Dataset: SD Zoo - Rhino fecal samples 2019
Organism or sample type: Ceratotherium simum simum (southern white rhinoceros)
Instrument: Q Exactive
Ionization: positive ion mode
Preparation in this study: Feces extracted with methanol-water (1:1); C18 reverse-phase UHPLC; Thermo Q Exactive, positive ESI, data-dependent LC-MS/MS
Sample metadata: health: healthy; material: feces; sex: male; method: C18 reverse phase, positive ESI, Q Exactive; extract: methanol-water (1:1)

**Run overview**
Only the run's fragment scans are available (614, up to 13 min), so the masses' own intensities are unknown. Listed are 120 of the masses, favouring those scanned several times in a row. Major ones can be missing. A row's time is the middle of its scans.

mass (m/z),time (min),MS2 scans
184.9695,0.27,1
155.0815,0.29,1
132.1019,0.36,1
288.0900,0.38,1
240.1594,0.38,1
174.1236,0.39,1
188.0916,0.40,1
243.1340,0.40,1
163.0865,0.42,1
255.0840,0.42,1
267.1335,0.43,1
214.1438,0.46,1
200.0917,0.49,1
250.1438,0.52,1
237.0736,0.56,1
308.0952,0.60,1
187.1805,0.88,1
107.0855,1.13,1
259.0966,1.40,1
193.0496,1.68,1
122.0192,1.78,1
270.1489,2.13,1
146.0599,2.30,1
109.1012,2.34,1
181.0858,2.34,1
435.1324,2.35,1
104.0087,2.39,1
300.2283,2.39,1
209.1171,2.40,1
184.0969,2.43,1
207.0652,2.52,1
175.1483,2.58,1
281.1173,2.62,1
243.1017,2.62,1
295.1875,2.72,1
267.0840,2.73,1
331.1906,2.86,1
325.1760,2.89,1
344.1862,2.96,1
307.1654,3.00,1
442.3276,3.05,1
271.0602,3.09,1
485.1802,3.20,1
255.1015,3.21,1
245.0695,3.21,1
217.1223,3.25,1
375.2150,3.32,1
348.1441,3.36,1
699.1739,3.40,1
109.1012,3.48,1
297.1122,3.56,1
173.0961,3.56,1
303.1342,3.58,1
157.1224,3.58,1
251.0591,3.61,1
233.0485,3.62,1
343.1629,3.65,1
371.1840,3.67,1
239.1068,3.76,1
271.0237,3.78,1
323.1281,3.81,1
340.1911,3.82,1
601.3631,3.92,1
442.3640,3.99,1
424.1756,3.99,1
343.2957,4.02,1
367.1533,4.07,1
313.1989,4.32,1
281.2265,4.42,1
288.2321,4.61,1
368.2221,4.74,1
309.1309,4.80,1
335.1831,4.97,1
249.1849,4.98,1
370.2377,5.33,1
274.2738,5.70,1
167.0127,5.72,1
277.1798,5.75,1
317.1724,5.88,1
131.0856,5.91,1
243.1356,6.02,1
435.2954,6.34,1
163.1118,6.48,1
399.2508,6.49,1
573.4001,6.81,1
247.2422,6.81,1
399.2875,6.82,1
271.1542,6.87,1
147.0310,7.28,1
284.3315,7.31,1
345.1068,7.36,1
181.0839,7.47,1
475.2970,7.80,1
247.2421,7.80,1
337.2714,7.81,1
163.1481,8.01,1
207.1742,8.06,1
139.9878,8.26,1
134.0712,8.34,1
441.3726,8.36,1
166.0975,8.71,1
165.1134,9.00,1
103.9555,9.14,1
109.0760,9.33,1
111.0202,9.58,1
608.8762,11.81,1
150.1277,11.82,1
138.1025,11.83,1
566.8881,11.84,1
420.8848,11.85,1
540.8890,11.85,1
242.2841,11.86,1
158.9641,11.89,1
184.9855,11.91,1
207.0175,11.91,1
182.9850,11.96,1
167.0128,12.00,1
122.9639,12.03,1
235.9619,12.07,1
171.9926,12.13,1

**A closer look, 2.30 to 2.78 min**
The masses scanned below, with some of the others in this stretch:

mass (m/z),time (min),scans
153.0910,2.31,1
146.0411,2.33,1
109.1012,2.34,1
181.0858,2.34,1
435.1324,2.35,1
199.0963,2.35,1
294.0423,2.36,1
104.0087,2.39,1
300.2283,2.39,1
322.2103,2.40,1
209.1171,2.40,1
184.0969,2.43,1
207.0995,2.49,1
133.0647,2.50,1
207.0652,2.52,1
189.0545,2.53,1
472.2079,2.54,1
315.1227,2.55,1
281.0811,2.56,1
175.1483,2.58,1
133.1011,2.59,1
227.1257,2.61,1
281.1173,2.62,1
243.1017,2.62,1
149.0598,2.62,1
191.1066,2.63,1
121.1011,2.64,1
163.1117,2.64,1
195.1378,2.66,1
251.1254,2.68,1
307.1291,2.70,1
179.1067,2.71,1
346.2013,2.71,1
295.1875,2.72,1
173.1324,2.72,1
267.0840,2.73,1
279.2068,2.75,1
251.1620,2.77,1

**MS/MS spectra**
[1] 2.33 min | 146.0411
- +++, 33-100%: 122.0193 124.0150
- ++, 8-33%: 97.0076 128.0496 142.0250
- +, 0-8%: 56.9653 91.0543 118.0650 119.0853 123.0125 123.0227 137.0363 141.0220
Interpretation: No annotation.

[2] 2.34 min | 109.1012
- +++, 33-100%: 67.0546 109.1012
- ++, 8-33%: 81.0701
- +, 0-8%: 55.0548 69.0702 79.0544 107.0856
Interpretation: Composition C8H13+; not identified further.
Peak assignments:
m/z 109.1012 C8H13+ (precursor)
m/z 81.0701 C6H9+
m/z 79.0544 C6H7+
m/z 67.0546 C5H7+
m/z 55.0548 C4H7+

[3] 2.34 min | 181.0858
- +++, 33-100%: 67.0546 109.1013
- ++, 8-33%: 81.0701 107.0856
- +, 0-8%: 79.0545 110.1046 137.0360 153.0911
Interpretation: Composition C10H13O3+; not identified further.
Structure candidates, most likely first:
Camphanic acid, CC12CCC(C(=O)O)(OC1=O)C2(C)C as [M+H-H2O]+: 0.19
3a,7a-dimethyl-4,5-dihydro-2-benzofuran-1,3-dione, CC12C=CCCC1(C)C(=O)OC2=O as [M+H]+: 0.08
6,7-dimethyl-3a,4,5,7a-tetrahydro-2-benzofuran-1,3-dione, CC1=C(C)C2C(=O)OC(=O)C2CC1 as [M+H]+: 0.07
other: 0.66
Peak assignments:
m/z 153.0911 C9H13O2+
m/z 109.1013 C8H13+
m/z 107.0856 C8H11+
m/z 81.0701 C6H9+
m/z 67.0546 C5H7+

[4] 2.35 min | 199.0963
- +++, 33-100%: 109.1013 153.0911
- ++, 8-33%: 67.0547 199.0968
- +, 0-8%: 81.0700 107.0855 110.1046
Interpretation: Likely formula C10H14O4 ([M+H]+, ion C10H15O4+).
Peak assignments:
m/z 199.0968 C10H15O4+ (precursor)
m/z 153.0911 C9H13O2+
m/z 109.1013 C8H13+
m/z 107.0855 C8H11+
m/z 81.0700 C6H9+
m/z 67.0547 C5H7+

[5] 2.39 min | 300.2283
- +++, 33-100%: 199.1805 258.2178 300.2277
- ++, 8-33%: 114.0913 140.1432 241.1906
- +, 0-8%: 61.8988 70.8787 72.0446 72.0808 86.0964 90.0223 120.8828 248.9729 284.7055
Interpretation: Likely formula C15H29N3O3 ([M+H]+, ion C15H30N3O3+).
Peak assignments:
m/z 300.2277 C15H30N3O3+ (precursor)
m/z 258.2178 C13H28N3O2+
m/z 241.1906 C13H25N2O2+
m/z 199.1805 C11H23N2O+
m/z 140.1432 C9H18N+
m/z 114.0913 C6H12NO+
m/z 86.0964 C5H12N+
m/z 72.0808 C4H10N+
m/z 72.0446 C3H6NO+

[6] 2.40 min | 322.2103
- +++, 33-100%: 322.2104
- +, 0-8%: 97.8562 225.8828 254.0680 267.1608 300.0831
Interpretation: Elutes with scan 5, and together they fit one molecule, C15H29N3O3, as [M+H]+ there and [M+Na]+ here. That would make the ion C15H29N3NaO3+.

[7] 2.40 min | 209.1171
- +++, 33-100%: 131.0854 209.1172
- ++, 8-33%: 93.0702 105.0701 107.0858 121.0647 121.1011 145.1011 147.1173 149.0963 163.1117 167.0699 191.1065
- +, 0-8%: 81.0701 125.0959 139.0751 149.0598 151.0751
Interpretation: Composition C12H17O3+; not identified further.
Peak assignments:
m/z 209.1172 C12H17O3+ (precursor)
m/z 191.1065 C12H15O2+
m/z 167.0699 C9H11O3+
m/z 163.1117 C11H15O+
m/z 151.0751 C9H11O2+
m/z 149.0963 C10H13O+
m/z 149.0598 C9H9O2+
m/z 147.1173 C11H15+
m/z 145.1011 C11H13+
m/z 139.0751 C8H11O2+
m/z 131.0854 C10H11+
m/z 125.0959 C8H13O+
m/z 121.1011 C9H13+
m/z 121.0647 C8H9O+
m/z 107.0858 C8H11+
m/z 105.0701 C8H9+
m/z 93.0702 C7H9+
m/z 81.0701 C6H9+

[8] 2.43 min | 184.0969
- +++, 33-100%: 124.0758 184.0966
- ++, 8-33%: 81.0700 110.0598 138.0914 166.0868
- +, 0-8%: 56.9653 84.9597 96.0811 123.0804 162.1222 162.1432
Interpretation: Likely formula C9H13NO3 ([M+H]+, ion C9H14NO3+).
Structure candidates for C9H13NO3 [M+H]+, most likely first:
CC1(C)OC(=O)C2C(=O)NCCC21: 0.07
O=C(O)CC12CCCN1C(=O)CC2 (in silico): 0.04
other: 0.89
Peak assignments:
m/z 184.0966 C9H14NO3+ (precursor)
m/z 166.0868 C9H12NO2+
m/z 138.0914 C8H12NO+
m/z 124.0758 C7H10NO+
m/z 123.0804 C8H11O+
m/z 110.0598 C6H8NO+
m/z 96.0811 C6H10N+
m/z 81.0700 C6H9+

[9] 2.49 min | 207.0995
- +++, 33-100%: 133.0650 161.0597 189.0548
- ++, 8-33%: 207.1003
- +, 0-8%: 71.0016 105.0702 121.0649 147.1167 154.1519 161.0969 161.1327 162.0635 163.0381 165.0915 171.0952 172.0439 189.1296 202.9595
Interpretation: No confident match or formula.

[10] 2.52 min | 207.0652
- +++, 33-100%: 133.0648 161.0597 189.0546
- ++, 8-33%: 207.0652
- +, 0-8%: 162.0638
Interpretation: Likely formula C11H10O4 ([M+H]+, ion C11H11O4+).
Peak assignments:
m/z 207.0652 C11H11O4+ (precursor)
m/z 189.0546 C11H9O3+
m/z 161.0597 C10H9O2+
m/z 133.0648 C9H9O+

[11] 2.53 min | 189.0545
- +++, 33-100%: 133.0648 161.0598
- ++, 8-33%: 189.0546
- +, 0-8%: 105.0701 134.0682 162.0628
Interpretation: Appears at about the same time as scan 10, and together they fit one molecule, C11H10O4, as [M+H]+ there and [M+H-H2O]+ here. The ion is then C11H9O3+.
Peak assignments:
m/z 189.0546 C11H9O3+ (precursor)
m/z 161.0598 C10H9O2+
m/z 133.0648 C9H9O+
m/z 105.0701 C8H9+

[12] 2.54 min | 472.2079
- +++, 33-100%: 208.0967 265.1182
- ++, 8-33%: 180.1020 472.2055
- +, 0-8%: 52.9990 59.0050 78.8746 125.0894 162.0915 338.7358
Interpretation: Composition C24H30N3O7+; not identified further.
Peak assignments:
m/z 472.2055 C24H30N3O7+ (precursor)
m/z 265.1182 C13H17N2O4+
m/z 208.0967 C11H14NO3+
m/z 180.1020 C10H14NO2+
m/z 162.0915 C10H12NO+

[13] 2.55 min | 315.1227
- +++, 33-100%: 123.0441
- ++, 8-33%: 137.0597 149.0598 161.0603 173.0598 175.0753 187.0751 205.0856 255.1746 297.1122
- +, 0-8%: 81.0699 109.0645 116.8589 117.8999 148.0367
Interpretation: Likely formula C18H18O5 ([M+H]+, ion C18H19O5+).
Peak assignments:
m/z 297.1122 C18H17O4+
m/z 205.0856 C12H13O3+
m/z 187.0751 C12H11O2+
m/z 175.0753 C11H11O2+
m/z 173.0598 C11H9O2+
m/z 161.0603 C10H9O2+
m/z 149.0598 C9H9O2+
m/z 137.0597 C8H9O2+
m/z 123.0441 C7H7O2+

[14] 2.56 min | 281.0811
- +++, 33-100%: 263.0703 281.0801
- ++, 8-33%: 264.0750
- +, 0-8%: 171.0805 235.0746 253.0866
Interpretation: Likely formula C17H12O4 ([M+H]+, ion C17H13O4+).
Peak assignments:
m/z 281.0801 C17H13O4+ (precursor)
m/z 263.0703 C17H11O3+
m/z 253.0866 C16H13O3+
m/z 235.0746 C16H11O2+

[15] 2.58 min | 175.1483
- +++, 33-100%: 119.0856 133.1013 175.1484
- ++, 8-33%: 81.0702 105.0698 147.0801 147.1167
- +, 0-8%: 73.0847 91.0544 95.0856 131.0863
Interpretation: Composition C13H19+; not identified further.
Structure candidates for C13H20O [M+H-H2O]+, most likely first:
2,5,5-trimethyl-1,3,6,7-tetrahydronaphthalen-2-ol, CC1(O)CC=C2C(=CCCC2(C)C)C1: 0.12
CC1=CC2=CC(O)CC(C)(C)C2CC1 (in silico): 0.03
other: 0.85
Peak assignments:
m/z 175.1484 C13H19+ (precursor)
m/z 147.1167 C11H15+
m/z 133.1013 C10H13+
m/z 131.0863 C10H11+
m/z 119.0856 C9H11+
m/z 105.0698 C8H9+
m/z 95.0856 C7H11+
m/z 91.0544 C7H7+
m/z 81.0702 C6H9+

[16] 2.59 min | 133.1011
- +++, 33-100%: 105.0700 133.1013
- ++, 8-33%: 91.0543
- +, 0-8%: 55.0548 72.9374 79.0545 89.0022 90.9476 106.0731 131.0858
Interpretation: Composition C10H13+; not identified further.
Peak assignments:
m/z 133.1013 C10H13+ (precursor)
m/z 105.0700 C8H9+
m/z 91.0543 C7H7+
m/z 79.0545 C6H7+
m/z 55.0548 C4H7+

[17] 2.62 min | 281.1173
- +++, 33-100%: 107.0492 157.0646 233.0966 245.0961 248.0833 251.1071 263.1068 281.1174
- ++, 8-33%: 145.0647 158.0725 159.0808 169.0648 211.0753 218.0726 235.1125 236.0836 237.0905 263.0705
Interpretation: Composition C18H17O3+; not identified further.
Peak assignments:
m/z 281.1174 C18H17O3+ (precursor)
m/z 263.1068 C18H15O2+
m/z 251.1071 C17H15O2+
m/z 248.0833 C17H12O2+•
m/z 245.0961 C18H13O+
m/z 237.0905 C16H13O2+
m/z 236.0836 C16H12O2+•
m/z 235.1125 C17H15O+
m/z 233.0966 C17H13O+
m/z 218.0726 C16H10O+•
m/z 211.0753 C14H11O2+
m/z 169.0648 C12H9O+
m/z 159.0808 C11H11O+
m/z 158.0725 C11H10O+•
m/z 157.0646 C11H9O+
m/z 145.0647 C10H9O+
m/z 107.0492 C7H7O+

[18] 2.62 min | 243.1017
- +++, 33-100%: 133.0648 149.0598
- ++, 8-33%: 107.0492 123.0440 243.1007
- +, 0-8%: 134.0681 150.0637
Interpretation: Tentative: Equol (C15H14O3, [M+H]+), Oc1ccc(C2COc3cc(O)ccc3C2)cc1, or a close isomer.
Peak assignments:
m/z 243.1007 C15H15O3+ (precursor)
m/z 149.0598 C9H9O2+
m/z 133.0648 C9H9O+
m/z 123.0440 C7H7O2+
m/z 107.0492 C7H7O+

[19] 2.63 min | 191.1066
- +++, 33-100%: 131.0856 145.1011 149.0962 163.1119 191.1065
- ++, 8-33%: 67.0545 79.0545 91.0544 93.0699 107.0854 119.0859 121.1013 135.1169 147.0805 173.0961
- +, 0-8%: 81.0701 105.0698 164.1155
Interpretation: Composition C12H15O2+; not identified further.
Peak assignments:
m/z 191.1065 C12H15O2+ (precursor)
m/z 173.0961 C12H13O+
m/z 163.1119 C11H15O+
m/z 149.0962 C10H13O+
m/z 147.0805 C10H11O+
m/z 145.1011 C11H13+
m/z 135.1169 C10H15+
m/z 131.0856 C10H11+
m/z 121.1013 C9H13+
m/z 119.0859 C9H11+
m/z 107.0854 C8H11+
m/z 105.0698 C8H9+
m/z 93.0699 C7H9+
m/z 91.0544 C7H7+
m/z 81.0701 C6H9+
m/z 79.0545 C6H7+
m/z 67.0545 C5H7+

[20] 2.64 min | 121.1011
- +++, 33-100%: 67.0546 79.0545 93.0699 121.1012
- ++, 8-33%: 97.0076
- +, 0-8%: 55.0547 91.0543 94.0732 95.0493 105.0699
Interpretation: Composition C9H13+; not identified further.
Peak assignments:
m/z 121.1012 C9H13+ (precursor)
m/z 105.0699 C8H9+
m/z 93.0699 C7H9+
m/z 91.0543 C7H7+
m/z 79.0545 C6H7+
m/z 67.0546 C5H7+
m/z 55.0547 C4H7+

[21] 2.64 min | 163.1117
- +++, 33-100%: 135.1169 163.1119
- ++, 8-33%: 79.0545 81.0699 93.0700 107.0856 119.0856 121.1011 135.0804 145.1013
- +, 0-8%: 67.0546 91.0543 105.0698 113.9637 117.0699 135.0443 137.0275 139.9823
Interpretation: Composition C11H15O+; not identified further.
Peak assignments:
m/z 163.1119 C11H15O+ (precursor)
m/z 145.1013 C11H13+
m/z 135.1169 C10H15+
m/z 135.0804 C9H11O+
m/z 121.1011 C9H13+
m/z 119.0856 C9H11+
m/z 117.0699 C9H9+
m/z 107.0856 C8H11+
m/z 105.0698 C8H9+
m/z 93.0700 C7H9+
m/z 91.0543 C7H7+
m/z 81.0699 C6H9+
m/z 79.0545 C6H7+
m/z 67.0546 C5H7+

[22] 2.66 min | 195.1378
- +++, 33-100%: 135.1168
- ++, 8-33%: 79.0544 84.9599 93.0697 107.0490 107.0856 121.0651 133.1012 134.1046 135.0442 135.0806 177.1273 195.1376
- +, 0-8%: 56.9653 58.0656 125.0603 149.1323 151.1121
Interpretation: Composition C12H19O2+; not identified further.
Peak assignments:
m/z 195.1376 C12H19O2+ (precursor)
m/z 177.1273 C12H17O+
m/z 151.1121 C10H15O+
m/z 149.1323 C11H17+
m/z 135.1168 C10H15+
m/z 135.0806 C9H11O+
m/z 133.1012 C10H13+
m/z 125.0603 C7H9O2+
m/z 121.0651 C8H9O+
m/z 107.0856 C8H11+
m/z 107.0490 C7H7O+
m/z 93.0697 C7H9+
m/z 79.0544 C6H7+

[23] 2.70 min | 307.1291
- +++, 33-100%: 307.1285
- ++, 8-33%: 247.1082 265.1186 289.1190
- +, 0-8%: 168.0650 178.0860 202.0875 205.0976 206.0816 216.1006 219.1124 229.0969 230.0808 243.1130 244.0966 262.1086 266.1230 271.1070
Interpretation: Likely formula C15H18N2O5 ([M+H]+, ion C15H19N2O5+).
Peak assignments:
m/z 307.1285 C15H19N2O5+ (precursor)
m/z 289.1190 C15H17N2O4+
m/z 271.1070 C15H15N2O3+
m/z 265.1186 C13H17N2O4+
m/z 247.1082 C13H15N2O3+
m/z 244.0966 C14H14NO3+
m/z 243.1130 C14H15N2O2+
m/z 230.0808 C13H12NO3+
m/z 229.0969 C13H13N2O2+
m/z 219.1124 C12H15N2O2+
m/z 206.0816 C11H12NO3+
m/z 205.0976 C11H13N2O2+
m/z 178.0860 C10H12NO2+
m/z 168.0650 C8H10NO3+

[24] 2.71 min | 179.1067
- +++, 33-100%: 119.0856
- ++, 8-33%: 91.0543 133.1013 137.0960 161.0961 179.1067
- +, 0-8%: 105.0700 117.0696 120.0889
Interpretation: Likely formula C11H14O2 ([M+H]+, ion C11H15O2+).
Peak assignments:
m/z 179.1067 C11H15O2+ (precursor)
m/z 161.0961 C11H13O+
m/z 137.0960 C9H13O+
m/z 133.1013 C10H13+
m/z 119.0856 C9H11+
m/z 117.0696 C9H9+
m/z 105.0700 C8H9+
m/z 91.0543 C7H7+

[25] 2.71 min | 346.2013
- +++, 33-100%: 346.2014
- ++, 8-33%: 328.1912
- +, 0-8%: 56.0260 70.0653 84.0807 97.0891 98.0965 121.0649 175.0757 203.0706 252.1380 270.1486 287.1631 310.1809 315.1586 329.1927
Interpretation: Composition C20H28NO4+; not identified further.
Peak assignments:
m/z 346.2014 C20H28NO4+ (precursor)
m/z 328.1912 C20H26NO3+
m/z 315.1586 C19H23O4+
m/z 310.1809 C20H24NO2+
m/z 270.1486 C17H20NO2+
m/z 252.1380 C17H18NO+
m/z 203.0706 C12H11O3+
m/z 175.0757 C11H11O2+
m/z 121.0649 C8H9O+
m/z 98.0965 C6H12N+
m/z 84.0807 C5H10N+
m/z 70.0653 C4H8N+

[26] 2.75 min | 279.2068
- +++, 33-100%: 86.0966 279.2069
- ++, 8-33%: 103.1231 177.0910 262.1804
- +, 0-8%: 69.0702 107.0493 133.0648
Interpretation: Likely formula C16H26N2O2 ([M+H]+, ion C16H27N2O2+). Likely class: Phenols.
Structure candidates for C16H26N2O2 [M+H]+, most likely first:
NCCCCCNC(=O)CCCCc1ccc(O)cc1 (in silico): 0.21
other: 0.79
Peak assignments:
m/z 279.2069 C16H27N2O2+ (precursor)
m/z 262.1804 C16H24NO2+
m/z 177.0910 C11H13O2+
m/z 133.0648 C9H9O+
m/z 107.0493 C7H7O+
m/z 103.1231 C5H15N2+
m/z 86.0966 C5H12N+

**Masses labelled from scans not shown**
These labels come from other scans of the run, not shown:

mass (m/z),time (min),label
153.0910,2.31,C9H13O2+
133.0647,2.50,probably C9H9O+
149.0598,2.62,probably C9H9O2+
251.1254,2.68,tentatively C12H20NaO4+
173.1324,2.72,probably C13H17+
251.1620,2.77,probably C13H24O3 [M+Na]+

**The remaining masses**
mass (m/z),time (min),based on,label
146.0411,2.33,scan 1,unassigned
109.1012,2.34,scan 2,C8H13+
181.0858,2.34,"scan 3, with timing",probably [M+H-H2O]+ of the molecule that gives 199.0963 (C10H14O4)
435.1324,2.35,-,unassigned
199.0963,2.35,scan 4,probably C10H14O4 [M+H]+
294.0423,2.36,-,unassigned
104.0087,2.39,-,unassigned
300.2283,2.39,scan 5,probably C15H29N3O3 [M+H]+
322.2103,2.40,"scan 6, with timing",probably [M+Na]+ of the molecule that gives 300.2283 (C15H29N3O3)
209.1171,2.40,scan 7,C12H17O3+
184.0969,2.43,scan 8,probably C9H13NO3 [M+H]+
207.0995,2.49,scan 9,unassigned
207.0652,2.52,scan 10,probably C11H10O4 [M+H]+
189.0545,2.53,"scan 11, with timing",probably [M+H-H2O]+ of the molecule that gives 207.0652 (C11H10O4)
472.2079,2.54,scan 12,C24H30N3O7+
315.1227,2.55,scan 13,probably C18H18O5 [M+H]+
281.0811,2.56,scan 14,probably C17H12O4 [M+H]+
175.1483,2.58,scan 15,C13H19+
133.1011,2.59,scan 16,C10H13+
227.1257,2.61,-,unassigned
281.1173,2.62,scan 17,C18H17O3+
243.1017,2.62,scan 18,"tentatively Equol or an isomer, C15H14O3 [M+H]+"
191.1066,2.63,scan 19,C12H15O2+
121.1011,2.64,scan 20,C9H13+
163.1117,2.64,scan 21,C11H15O+
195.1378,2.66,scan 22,C12H19O2+
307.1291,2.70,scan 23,probably C15H18N2O5 [M+H]+
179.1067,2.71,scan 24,probably C11H14O2 [M+H]+
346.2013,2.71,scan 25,C20H28NO4+
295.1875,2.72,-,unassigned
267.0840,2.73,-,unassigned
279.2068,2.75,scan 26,probably C16H26N2O2 [M+H]+

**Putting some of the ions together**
- At 2.35 min, 2 masses probably come from one molecule, C10H14O4: 199.0963 [M+H]+ and 181.0858 [M+H-H2O]+.
- At 2.39 min, 2 masses probably come from one molecule, C15H29N3O3: 300.2283 [M+H]+ and 322.2103 [M+Na]+.
- At 2.52 min, 2 masses probably come from one molecule, C11H10O4: 207.0652 [M+H]+ and 189.0545 [M+H-H2O]+.